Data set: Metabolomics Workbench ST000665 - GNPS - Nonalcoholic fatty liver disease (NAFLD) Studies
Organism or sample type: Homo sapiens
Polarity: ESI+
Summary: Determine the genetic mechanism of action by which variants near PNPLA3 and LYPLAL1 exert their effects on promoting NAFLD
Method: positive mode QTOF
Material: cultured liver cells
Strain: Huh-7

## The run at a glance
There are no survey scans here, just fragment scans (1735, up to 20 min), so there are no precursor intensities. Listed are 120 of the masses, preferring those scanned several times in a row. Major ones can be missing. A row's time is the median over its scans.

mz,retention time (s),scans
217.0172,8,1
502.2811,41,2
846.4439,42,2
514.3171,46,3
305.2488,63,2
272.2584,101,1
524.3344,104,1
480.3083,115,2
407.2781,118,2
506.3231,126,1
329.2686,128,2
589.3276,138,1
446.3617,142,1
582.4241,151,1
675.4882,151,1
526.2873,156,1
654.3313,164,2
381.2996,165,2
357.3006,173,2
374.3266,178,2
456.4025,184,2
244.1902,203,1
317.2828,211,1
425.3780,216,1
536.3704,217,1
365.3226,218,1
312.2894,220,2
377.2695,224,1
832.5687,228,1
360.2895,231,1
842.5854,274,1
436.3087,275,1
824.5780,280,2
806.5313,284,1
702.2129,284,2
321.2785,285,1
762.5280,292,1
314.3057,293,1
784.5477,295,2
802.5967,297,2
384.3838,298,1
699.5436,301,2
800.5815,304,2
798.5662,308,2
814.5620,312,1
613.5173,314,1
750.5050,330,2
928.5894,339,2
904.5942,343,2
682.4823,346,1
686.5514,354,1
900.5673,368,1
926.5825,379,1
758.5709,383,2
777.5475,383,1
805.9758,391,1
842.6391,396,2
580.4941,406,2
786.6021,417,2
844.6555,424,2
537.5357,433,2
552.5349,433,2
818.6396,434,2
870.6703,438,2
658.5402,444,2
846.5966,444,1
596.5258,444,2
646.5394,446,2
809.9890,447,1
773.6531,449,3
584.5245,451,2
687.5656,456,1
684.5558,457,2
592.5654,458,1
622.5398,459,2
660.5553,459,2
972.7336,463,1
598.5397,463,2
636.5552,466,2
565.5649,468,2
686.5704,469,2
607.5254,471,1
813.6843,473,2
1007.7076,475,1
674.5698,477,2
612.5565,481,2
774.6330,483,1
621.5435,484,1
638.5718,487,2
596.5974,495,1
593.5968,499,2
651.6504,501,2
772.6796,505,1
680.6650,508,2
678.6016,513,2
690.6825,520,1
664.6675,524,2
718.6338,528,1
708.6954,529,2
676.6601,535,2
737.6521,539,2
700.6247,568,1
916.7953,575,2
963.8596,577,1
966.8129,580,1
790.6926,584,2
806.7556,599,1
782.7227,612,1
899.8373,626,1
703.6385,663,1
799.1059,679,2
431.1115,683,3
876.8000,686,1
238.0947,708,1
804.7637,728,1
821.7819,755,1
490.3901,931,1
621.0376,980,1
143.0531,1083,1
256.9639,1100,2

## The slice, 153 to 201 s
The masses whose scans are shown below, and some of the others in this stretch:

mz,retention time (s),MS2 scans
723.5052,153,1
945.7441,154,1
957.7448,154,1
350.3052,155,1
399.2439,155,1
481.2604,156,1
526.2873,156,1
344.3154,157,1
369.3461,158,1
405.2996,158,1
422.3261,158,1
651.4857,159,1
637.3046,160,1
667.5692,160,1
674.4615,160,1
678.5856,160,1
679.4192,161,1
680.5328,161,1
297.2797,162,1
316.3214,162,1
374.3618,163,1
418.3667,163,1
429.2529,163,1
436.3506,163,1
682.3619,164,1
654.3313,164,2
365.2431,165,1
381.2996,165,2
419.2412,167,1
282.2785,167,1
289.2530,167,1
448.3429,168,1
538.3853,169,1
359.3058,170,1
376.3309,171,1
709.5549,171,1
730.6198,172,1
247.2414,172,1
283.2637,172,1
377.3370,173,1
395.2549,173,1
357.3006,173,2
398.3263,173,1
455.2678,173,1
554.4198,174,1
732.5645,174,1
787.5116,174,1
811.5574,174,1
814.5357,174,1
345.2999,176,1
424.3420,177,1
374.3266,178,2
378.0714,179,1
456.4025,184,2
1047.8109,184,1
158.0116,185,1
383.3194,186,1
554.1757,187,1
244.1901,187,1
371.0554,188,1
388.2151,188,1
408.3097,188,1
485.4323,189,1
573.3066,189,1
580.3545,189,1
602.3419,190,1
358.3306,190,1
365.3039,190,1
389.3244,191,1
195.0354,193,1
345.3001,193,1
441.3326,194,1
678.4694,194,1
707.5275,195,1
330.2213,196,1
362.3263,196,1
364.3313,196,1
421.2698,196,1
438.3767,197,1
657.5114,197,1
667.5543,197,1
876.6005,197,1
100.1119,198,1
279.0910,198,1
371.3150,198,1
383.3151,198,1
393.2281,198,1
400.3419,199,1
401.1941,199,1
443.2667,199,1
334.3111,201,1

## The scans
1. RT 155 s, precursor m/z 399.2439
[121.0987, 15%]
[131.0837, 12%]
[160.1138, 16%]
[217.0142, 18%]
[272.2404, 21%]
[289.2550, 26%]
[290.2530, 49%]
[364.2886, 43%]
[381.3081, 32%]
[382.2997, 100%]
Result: No confident match or formula.

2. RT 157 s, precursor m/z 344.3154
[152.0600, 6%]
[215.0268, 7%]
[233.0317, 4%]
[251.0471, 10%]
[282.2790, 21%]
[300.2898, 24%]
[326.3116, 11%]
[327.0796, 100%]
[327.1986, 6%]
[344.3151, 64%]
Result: Tentative composition C20H42NO3+. Much of the strong signal is not assigned to this ion.

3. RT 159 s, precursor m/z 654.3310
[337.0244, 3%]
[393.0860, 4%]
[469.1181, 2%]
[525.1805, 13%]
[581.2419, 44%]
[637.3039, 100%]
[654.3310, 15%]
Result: [M+NH4]+ of C33H50O8P2; best candidate, uncertain: CC(C)(C)c1ccc(OP2(=O)OCC3(CO2)COP(=O)(Oc2ccc(C(C)(C)C)cc2C(C)(C)C)OC3)c(C(C)(C)C)c1. Confidence 0.63.
Candidates for C33H50O8P2 [M+NH4]+, with the chance of each: CC(C)(C)c1ccc(OP2(=O)OCC3(CO2)COP(=O)(Oc2ccc(C(C)(C)C)cc2C(C)(C)C)OC3)c(C(C)(C)C)c1 (63%) | not listed (37%)
Peak assignments: 525.1805 C25H35O8P2+ | 581.2419 C29H43O8P2+ (C4H11N lost) | 637.3039 C33H51O8P2+ (NH3 lost) | 654.3310 C33H54NO8P2+ precursor

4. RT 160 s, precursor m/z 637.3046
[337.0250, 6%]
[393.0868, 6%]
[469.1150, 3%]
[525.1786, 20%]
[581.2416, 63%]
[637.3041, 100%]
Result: Appears at about the same time as scan 3, and the two masses fit one molecule, C33H50O8P2, as [M+NH4]+ there and [M+H]+ here. That would make the ion C33H51O8P2+.
Peak assignments: 393.0868 C15H23O8P2+ | 525.1786 C25H35O8P2+ | 581.2416 C29H43O8P2+ (C4H8 lost) | 637.3041 C33H51O8P2+ precursor

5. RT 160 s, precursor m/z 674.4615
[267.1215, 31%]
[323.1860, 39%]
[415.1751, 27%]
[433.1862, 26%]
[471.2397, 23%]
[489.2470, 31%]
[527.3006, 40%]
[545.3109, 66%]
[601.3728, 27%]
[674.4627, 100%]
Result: Likely CC(C)(C)c1cc(CCC(=O)OCC(CO)(CO)COC(=O)CCc2cc(C(C)(C)C)c(O)c(C(C)(C)C)c2)cc(C(C)(C)C)c1O (C39H60O8, [M+NH4]+). Confidence 0.71.
Candidates for C39H60O8 [M+NH4]+, with the chance of each: CC(C)(C)c1cc(CCC(=O)OCC(CO)(CO)COC(=O)CCc2cc(C(C)(C)C)c(O)c(C(C)(C)C)c2)cc(C(C)(C)C)c1O (71%) | not listed (29%)
Peak assignments: 267.1215 C14H19O5+ | 323.1860 C18H27O5+ | 433.1862 C23H29O8+ | 489.2470 C27H37O8+ | 545.3109 C31H45O8+ | 601.3728 C35H53O8+ (C4H11N lost) | 674.4627 C39H64NO8+ precursor

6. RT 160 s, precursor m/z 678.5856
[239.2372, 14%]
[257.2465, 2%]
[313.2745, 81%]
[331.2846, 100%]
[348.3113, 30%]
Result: Formula candidates: C38H80NO8+ 0.35.

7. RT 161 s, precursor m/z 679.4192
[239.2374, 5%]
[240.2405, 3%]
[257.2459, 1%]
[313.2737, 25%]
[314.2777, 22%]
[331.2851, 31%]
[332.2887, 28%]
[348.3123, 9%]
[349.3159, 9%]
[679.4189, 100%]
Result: Comes out with scan 5, and together they fit one molecule, C39H60O8, as [M+NH4]+ there and [M+Na]+ here. So this ion is probably C39H60NaO8+.

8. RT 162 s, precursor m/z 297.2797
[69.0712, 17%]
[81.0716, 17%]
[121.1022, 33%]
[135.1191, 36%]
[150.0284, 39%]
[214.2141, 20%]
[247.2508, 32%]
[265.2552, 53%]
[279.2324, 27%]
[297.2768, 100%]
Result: Mass differences fit CH4O to 265.2552.

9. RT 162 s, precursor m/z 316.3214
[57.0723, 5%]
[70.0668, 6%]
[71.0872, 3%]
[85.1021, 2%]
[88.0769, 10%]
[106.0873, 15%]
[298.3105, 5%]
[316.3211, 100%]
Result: Tentative composition C19H42NO2+. The call may need more than this one scan.

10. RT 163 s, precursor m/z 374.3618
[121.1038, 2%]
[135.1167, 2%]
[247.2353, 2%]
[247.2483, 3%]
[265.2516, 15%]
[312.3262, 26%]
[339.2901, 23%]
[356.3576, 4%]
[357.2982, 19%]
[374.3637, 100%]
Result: Small ions: 135.1167 C10H15+.

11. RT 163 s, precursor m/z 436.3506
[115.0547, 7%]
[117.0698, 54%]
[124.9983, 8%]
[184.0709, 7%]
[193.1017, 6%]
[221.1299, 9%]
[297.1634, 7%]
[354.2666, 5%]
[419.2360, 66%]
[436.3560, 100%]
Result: Small ions: 117.0698 C9H9+, 115.0547 C9H7+.

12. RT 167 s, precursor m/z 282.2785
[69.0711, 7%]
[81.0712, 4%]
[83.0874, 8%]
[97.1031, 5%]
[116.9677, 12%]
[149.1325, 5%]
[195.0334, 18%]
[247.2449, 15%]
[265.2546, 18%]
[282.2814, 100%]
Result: Ion C18H36NO+, likely [M+H]+ of C18H35NO; structure open.

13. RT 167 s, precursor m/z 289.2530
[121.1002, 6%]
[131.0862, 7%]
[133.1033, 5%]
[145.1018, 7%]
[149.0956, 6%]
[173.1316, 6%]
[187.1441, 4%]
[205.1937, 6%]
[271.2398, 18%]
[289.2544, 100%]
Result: Ion formula C20H33O+; adduct and structure open.

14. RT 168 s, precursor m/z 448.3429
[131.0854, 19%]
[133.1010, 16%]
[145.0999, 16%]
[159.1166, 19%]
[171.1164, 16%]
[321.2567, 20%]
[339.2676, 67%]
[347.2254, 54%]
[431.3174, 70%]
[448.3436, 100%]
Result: Probably MG 24:6, C27H42O4, as [M+NH4]+. Confidence 0.71.
Peak assignments: 131.0854 C10H11+ | 133.1010 C10H13+ | 159.1166 C12H15+ | 171.1164 C13H15+ | 321.2567 C24H33+ | 339.2676 C24H35O+ | 431.3174 C27H43O4+ (NH3 lost) | 448.3436 C27H46NO4+ precursor

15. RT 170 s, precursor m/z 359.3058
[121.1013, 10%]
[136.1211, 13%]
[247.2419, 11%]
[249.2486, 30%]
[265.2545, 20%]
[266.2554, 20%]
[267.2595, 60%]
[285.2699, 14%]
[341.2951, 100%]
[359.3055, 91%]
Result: Mass differences fit H2O to 341.2951. Small ions: 121.1013 C9H13+.

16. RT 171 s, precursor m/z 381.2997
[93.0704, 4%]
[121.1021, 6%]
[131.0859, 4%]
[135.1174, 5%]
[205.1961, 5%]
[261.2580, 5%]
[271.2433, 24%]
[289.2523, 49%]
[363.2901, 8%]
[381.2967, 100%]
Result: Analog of MG 18:2; mass difference +26.0157, +C2H2. Ion C23H41O4+, neutral C23H40O4. Suggests C2H2 more (two carbons and a double bond). The scaffold is a hypothesis.
Peak assignments: 93.0704 C7H9+ | 121.1021 C9H13+ | 131.0859 C10H11+ | 135.1174 C10H15+ | 205.1961 C15H25+ | 271.2433 C20H31+ | 289.2523 C20H33O+ (C3H8O3 lost) | 363.2901 C23H39O3+ (H2O lost) | 381.2967 C23H41O4+ precursor

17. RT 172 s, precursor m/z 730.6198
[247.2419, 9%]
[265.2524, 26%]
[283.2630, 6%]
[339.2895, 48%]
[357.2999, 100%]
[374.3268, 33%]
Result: Probably MG 18:1, C21H40O4, as [2M+NH4]+. This ion alone may not settle the call. Confidence 0.85.
Peak assignments: 247.2419 C18H31+ | 265.2524 C18H33O+ | 283.2630 C18H35O2+ | 339.2895 C21H39O3+ | 357.2999 C21H41O4+ | 374.3268 C21H44NO4+

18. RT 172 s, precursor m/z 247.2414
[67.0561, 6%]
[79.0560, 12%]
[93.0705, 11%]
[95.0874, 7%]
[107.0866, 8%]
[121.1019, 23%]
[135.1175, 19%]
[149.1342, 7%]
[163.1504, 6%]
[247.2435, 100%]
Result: Tentative composition C18H31+. This ion alone may not settle the call. Confidence 0.74.
Peak assignments: 93.0705 C7H9+ | 107.0866 C8H11+ | 121.1019 C9H13+ | 135.1175 C10H15+ | 247.2435 C18H31+ precursor

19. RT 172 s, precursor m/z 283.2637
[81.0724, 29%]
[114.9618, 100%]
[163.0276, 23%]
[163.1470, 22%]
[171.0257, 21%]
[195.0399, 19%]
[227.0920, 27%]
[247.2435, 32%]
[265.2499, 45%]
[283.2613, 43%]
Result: Ion formula C18H35O2+; adduct and structure open. Much of the strong signal is not assigned to this ion.

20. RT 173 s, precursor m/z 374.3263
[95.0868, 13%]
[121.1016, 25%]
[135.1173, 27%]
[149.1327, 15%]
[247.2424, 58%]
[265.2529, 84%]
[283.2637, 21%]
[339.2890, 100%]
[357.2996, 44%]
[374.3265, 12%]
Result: Ion formula C21H44NO4+; adduct and structure open. Confidence 1.00.
Peak assignments: 121.1016 C9H13+ | 135.1173 C10H15+ | 149.1327 C11H17+ | 247.2424 C18H31+ | 265.2529 C18H33O+ | 283.2637 C18H35O2+ (C3H9NO2 lost) | 339.2890 C21H39O3+ (H2O + NH3 lost) | 357.2996 C21H41O4+ (NH3 lost) | 374.3265 C21H44NO4+ precursor

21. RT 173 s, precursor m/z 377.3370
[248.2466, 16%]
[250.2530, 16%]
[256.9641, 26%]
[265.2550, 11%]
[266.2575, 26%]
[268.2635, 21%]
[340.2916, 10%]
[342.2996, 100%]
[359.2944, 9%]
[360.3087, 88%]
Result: Mass differences fit H2O + NH3 to 342.2996.

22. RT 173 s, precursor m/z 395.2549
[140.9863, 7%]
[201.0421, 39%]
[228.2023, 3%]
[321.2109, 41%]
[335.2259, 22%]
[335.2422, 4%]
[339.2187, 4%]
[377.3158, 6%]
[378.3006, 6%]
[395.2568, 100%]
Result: Comes out with scan 17, and together they fit one molecule, C21H40O4, as [2M+NH4]+ there and [M+K]+ here. So this ion is probably C21H40KO4+.

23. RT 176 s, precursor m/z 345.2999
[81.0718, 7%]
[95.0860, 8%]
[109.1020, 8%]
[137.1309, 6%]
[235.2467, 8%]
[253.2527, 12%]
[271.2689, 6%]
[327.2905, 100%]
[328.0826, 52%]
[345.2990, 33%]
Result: Ion C20H41O4+, likely [M+H]+ of C20H40O4; structure open. This scan alone may not settle the call. Confidence 0.73.
Peak assignments: 95.0860 C7H11+ | 109.1020 C8H13+ | 253.2527 C17H33O+ (C3H8O3 lost) | 327.2905 C20H39O3+ (H2O lost) | 345.2990 C20H41O4+ precursor

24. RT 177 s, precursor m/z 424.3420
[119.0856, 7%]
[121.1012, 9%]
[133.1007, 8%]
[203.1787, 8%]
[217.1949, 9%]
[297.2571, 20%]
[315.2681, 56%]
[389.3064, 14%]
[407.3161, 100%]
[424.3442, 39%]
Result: Ion C25H46NO4+, likely [M+NH4]+ of C25H42O4; structure open. Confidence 0.97.
Peak assignments: 119.0856 C9H11+ | 121.1012 C9H13+ | 133.1007 C10H13+ | 203.1787 C15H23+ | 217.1949 C16H25+ | 297.2571 C22H33+ | 315.2681 C22H35O+ | 389.3064 C25H41O3+ (H2O + NH3 lost) | 407.3161 C25H43O4+ (NH3 lost) | 424.3442 C25H46NO4+ precursor

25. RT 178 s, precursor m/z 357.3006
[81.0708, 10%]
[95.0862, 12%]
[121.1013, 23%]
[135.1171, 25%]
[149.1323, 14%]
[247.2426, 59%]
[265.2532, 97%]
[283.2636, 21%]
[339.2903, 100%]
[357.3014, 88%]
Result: Appears at about the same time as scan 17, and together they fit one molecule, C21H40O4, as [2M+NH4]+ there and [M+H]+ here. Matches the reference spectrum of MG 18:1: C21H40O4, ion [M+H]+. Double-bond position and branching are not determined.
Peak assignments: 81.0708 C6H9+ | 95.0862 C7H11+ | 121.1013 C9H13+ | 135.1171 C10H15+ | 149.1323 C11H17+ | 247.2426 C18H31+ | 265.2532 C18H33O+ (C3H8O3 lost) | 283.2636 C18H35O2+ (C3H6O2 lost) | 339.2903 C21H39O3+ (H2O lost) | 357.3014 C21H41O4+ precursor

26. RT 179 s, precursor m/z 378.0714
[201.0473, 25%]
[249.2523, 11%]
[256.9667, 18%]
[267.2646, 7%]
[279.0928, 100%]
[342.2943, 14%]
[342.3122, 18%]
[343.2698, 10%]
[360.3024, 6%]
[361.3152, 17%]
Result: No annotation.

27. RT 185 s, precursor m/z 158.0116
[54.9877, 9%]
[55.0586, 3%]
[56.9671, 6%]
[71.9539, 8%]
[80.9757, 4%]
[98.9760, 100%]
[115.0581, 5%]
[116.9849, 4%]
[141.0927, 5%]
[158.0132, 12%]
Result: Likely inorganic or metal-containing ion. Confidence 0.80.

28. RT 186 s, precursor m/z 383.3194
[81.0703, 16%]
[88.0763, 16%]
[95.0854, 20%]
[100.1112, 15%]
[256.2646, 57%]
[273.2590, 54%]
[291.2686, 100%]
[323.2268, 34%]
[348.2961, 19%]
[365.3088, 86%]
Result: Mass differences fit H2O to 365.3088. Small ions: 95.0854 C7H11+, 88.0763 C4H10NO+, 81.0703 C6H9+.

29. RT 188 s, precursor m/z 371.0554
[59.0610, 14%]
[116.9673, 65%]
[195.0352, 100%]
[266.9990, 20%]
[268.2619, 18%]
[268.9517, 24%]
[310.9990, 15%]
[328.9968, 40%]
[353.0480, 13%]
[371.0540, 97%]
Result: Likely metal adduct ion. This scan alone may not settle the call. Confidence 0.70.

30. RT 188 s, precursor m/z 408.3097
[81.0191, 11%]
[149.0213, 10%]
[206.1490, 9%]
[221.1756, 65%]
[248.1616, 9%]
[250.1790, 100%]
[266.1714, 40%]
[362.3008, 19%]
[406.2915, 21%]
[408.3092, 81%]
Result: Unknown.

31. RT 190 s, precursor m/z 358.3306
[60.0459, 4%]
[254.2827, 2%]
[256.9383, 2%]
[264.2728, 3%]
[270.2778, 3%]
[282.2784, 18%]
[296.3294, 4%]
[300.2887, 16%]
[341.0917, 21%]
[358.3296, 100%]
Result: Tentative composition C21H44NO3+. The call may need more than this one scan.

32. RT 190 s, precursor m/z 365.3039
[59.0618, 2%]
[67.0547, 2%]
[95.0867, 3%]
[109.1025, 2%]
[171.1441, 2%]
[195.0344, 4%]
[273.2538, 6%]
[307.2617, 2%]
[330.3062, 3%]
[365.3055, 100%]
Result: Small ions: 95.0867 C7H11+, 67.0547 C5H7+.

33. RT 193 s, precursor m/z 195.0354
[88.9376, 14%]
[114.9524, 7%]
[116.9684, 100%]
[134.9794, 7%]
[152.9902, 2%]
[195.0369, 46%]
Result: Likely inorganic or metal-containing ion. Confidence 0.80.

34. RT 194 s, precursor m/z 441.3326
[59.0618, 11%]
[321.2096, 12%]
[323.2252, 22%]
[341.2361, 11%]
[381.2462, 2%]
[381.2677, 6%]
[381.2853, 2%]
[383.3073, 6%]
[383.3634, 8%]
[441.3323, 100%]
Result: Tentative composition C27H46NaO3+. This ion alone may not settle the call.

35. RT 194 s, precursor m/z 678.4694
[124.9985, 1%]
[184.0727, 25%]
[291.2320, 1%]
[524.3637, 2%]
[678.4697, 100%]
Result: Tentative composition C35H69NO9P+. Confidence 0.72.
Peak assignments: 184.0727 C5H15NO4P+ | 678.4697 C35H69NO9P+ precursor

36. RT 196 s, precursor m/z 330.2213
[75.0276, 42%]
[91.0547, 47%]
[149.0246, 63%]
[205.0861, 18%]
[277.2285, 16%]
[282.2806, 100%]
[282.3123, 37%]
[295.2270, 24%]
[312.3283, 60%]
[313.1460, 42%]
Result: Ion formula C24H28N+; adduct and structure open.

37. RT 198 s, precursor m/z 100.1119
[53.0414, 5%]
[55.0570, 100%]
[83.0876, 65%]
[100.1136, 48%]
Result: Tentative composition C6H14N+. This scan alone may not settle the call.

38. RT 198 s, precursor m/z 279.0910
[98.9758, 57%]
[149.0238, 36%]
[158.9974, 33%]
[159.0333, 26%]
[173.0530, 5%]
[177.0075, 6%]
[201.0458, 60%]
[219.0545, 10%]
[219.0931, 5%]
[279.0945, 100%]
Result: Likely metal adduct ion. Confidence 0.56.

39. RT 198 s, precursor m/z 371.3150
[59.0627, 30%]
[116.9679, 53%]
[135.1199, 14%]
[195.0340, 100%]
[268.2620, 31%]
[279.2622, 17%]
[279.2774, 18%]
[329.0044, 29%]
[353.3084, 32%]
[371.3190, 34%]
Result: Tentative composition C22H43O4+. This ion alone may not settle the call.

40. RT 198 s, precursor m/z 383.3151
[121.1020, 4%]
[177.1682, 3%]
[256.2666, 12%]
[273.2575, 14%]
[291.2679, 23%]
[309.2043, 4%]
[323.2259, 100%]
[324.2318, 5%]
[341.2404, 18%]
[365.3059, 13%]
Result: Ion formula C23H43O4+; adduct and structure open. This ion alone may not settle the call.

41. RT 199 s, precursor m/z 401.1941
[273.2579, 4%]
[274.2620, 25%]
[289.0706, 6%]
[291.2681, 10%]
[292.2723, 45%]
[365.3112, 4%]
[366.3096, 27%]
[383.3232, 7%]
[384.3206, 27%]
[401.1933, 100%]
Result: Not annotated.

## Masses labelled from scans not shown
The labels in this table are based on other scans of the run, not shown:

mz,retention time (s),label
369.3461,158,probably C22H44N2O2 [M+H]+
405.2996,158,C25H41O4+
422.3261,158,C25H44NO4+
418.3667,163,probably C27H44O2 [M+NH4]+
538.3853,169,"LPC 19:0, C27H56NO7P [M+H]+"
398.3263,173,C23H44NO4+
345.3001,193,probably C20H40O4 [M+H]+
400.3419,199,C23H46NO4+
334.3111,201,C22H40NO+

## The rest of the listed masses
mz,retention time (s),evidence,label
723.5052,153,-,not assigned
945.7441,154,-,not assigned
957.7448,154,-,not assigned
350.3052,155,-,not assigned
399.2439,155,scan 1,not assigned
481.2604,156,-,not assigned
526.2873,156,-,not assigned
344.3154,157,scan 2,tentatively C20H42NO3+ (the spectrum may be mixed)
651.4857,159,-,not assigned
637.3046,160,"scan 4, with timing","probably [M+H]+ of the molecule that gives 654.3313 (C33H50O8P2), usually a lab contaminant"
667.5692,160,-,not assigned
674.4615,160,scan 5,"likely CC(C)(C)c1cc(CCC(=O)OCC(CO)(CO)COC(=O)CCc2cc(C(C)(C)C)c(O)c(C(C)(C)C)c2)cc(C(C)(C)C)c1O, C39H60O8 [M+NH4]+, usually a lab contaminant"
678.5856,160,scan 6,not assigned
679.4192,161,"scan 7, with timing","probably [M+Na]+ of the molecule that gives 674.4615 (C39H60O8), usually a lab contaminant"
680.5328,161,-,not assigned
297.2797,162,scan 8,not assigned
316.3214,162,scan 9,tentatively C19H42NO2+
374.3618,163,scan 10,not assigned
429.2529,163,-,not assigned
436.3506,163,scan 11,not assigned
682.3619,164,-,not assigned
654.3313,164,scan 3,"tentatively CC(C)(C)c1ccc(OP2(=O)OCC3(CO2)COP(=O)(Oc2ccc(C(C)(C)C)cc2C(C)(C)C)OC3)c(C(C)(C)C)c1, C33H50O8P2 [M+NH4]+, usually a lab contaminant"
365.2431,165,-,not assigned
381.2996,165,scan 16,C23H41O4+
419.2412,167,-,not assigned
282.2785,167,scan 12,probably C18H35NO [M+H]+
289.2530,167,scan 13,probably C20H33O+
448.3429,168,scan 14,"likely MG 24:6, C27H42O4 [M+NH4]+"
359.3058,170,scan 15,not assigned
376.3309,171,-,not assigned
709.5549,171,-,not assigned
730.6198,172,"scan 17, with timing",probably [2M+NH4]+ of the molecule that gives 357.3006 (putatively MG 18:1)
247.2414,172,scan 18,tentatively C18H31+
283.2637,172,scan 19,probably C18H35O2+ (the spectrum may be mixed)
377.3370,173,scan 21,not assigned
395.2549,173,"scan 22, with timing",probably [M+K]+ of the molecule that gives 357.3006 (putatively MG 18:1)
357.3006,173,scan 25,"putatively MG 18:1, C21H40O4 [M+H]+"
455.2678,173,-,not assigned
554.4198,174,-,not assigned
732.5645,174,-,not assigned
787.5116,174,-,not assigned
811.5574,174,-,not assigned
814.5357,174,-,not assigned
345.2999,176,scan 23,probably C20H40O4 [M+H]+
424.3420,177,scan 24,probably C25H42O4 [M+NH4]+
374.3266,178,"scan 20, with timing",probably [M+NH4]+ of the molecule that gives 357.3006 (putatively MG 18:1)
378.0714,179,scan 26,not assigned
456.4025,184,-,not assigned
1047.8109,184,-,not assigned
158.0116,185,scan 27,probably an inorganic or metal-containing ion
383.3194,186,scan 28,not assigned
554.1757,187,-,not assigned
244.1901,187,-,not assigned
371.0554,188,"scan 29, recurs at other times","probably a metal adduct ion (perhaps background, or a peak's tail)"
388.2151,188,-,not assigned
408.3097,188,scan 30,not assigned
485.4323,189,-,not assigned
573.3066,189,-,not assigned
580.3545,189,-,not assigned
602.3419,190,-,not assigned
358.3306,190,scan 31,tentatively C21H44NO3+
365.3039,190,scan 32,not assigned
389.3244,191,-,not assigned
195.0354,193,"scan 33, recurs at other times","probably an inorganic or metal-containing ion (perhaps background, or a peak's tail)"
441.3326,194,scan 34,tentatively C27H46NaO3+
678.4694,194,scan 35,tentatively C35H69NO9P+
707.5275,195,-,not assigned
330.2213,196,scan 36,probably C24H28N+
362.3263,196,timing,probably [M+NH4]+ of the molecule that gives 345.3001 (C20H40O4)
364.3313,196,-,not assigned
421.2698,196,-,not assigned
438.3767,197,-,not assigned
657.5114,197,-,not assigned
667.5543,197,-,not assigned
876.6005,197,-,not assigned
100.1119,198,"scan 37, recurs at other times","tentatively C6H14N+ (perhaps background, or a peak's tail)"
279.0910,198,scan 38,probably a metal adduct ion
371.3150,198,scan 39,tentatively C22H43O4+
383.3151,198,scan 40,probably C23H43O4+
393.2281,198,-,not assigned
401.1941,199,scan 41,not assigned
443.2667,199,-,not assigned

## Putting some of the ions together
- At 160 s, 2 masses probably come from one molecule, likely CC(C)(C)c1cc(CCC(=O)OCC(CO)(CO)COC(=O)CCc2cc(C(C)(C)C)c(O)c(C(C)(C)C)c2)cc(C(C)(C)C)c1O (C39H60O8), usually a lab contaminant: 674.4615 [M+NH4]+ and 679.4192 [M+Na]+.
- At 164 s, 2 masses probably come from one molecule, tentatively CC(C)(C)c1ccc(OP2(=O)OCC3(CO2)COP(=O)(Oc2ccc(C(C)(C)C)cc2C(C)(C)C)OC3)c(C(C)(C)C)c1 (C33H50O8P2), usually a lab contaminant: 654.3313 [M+NH4]+ and 637.3046 [M+H]+.
- At 173 s, 4 masses probably come from one molecule, putatively MG 18:1 (C21H40O4): 357.3006 [M+H]+, 374.3266 [M+NH4]+, 395.2549 [M+K]+ and 730.6198 [2M+NH4]+.
- At 193 s, 2 masses probably come from one molecule, C20H40O4: 345.3001 [M+H]+ and 362.3263 [M+NH4]+.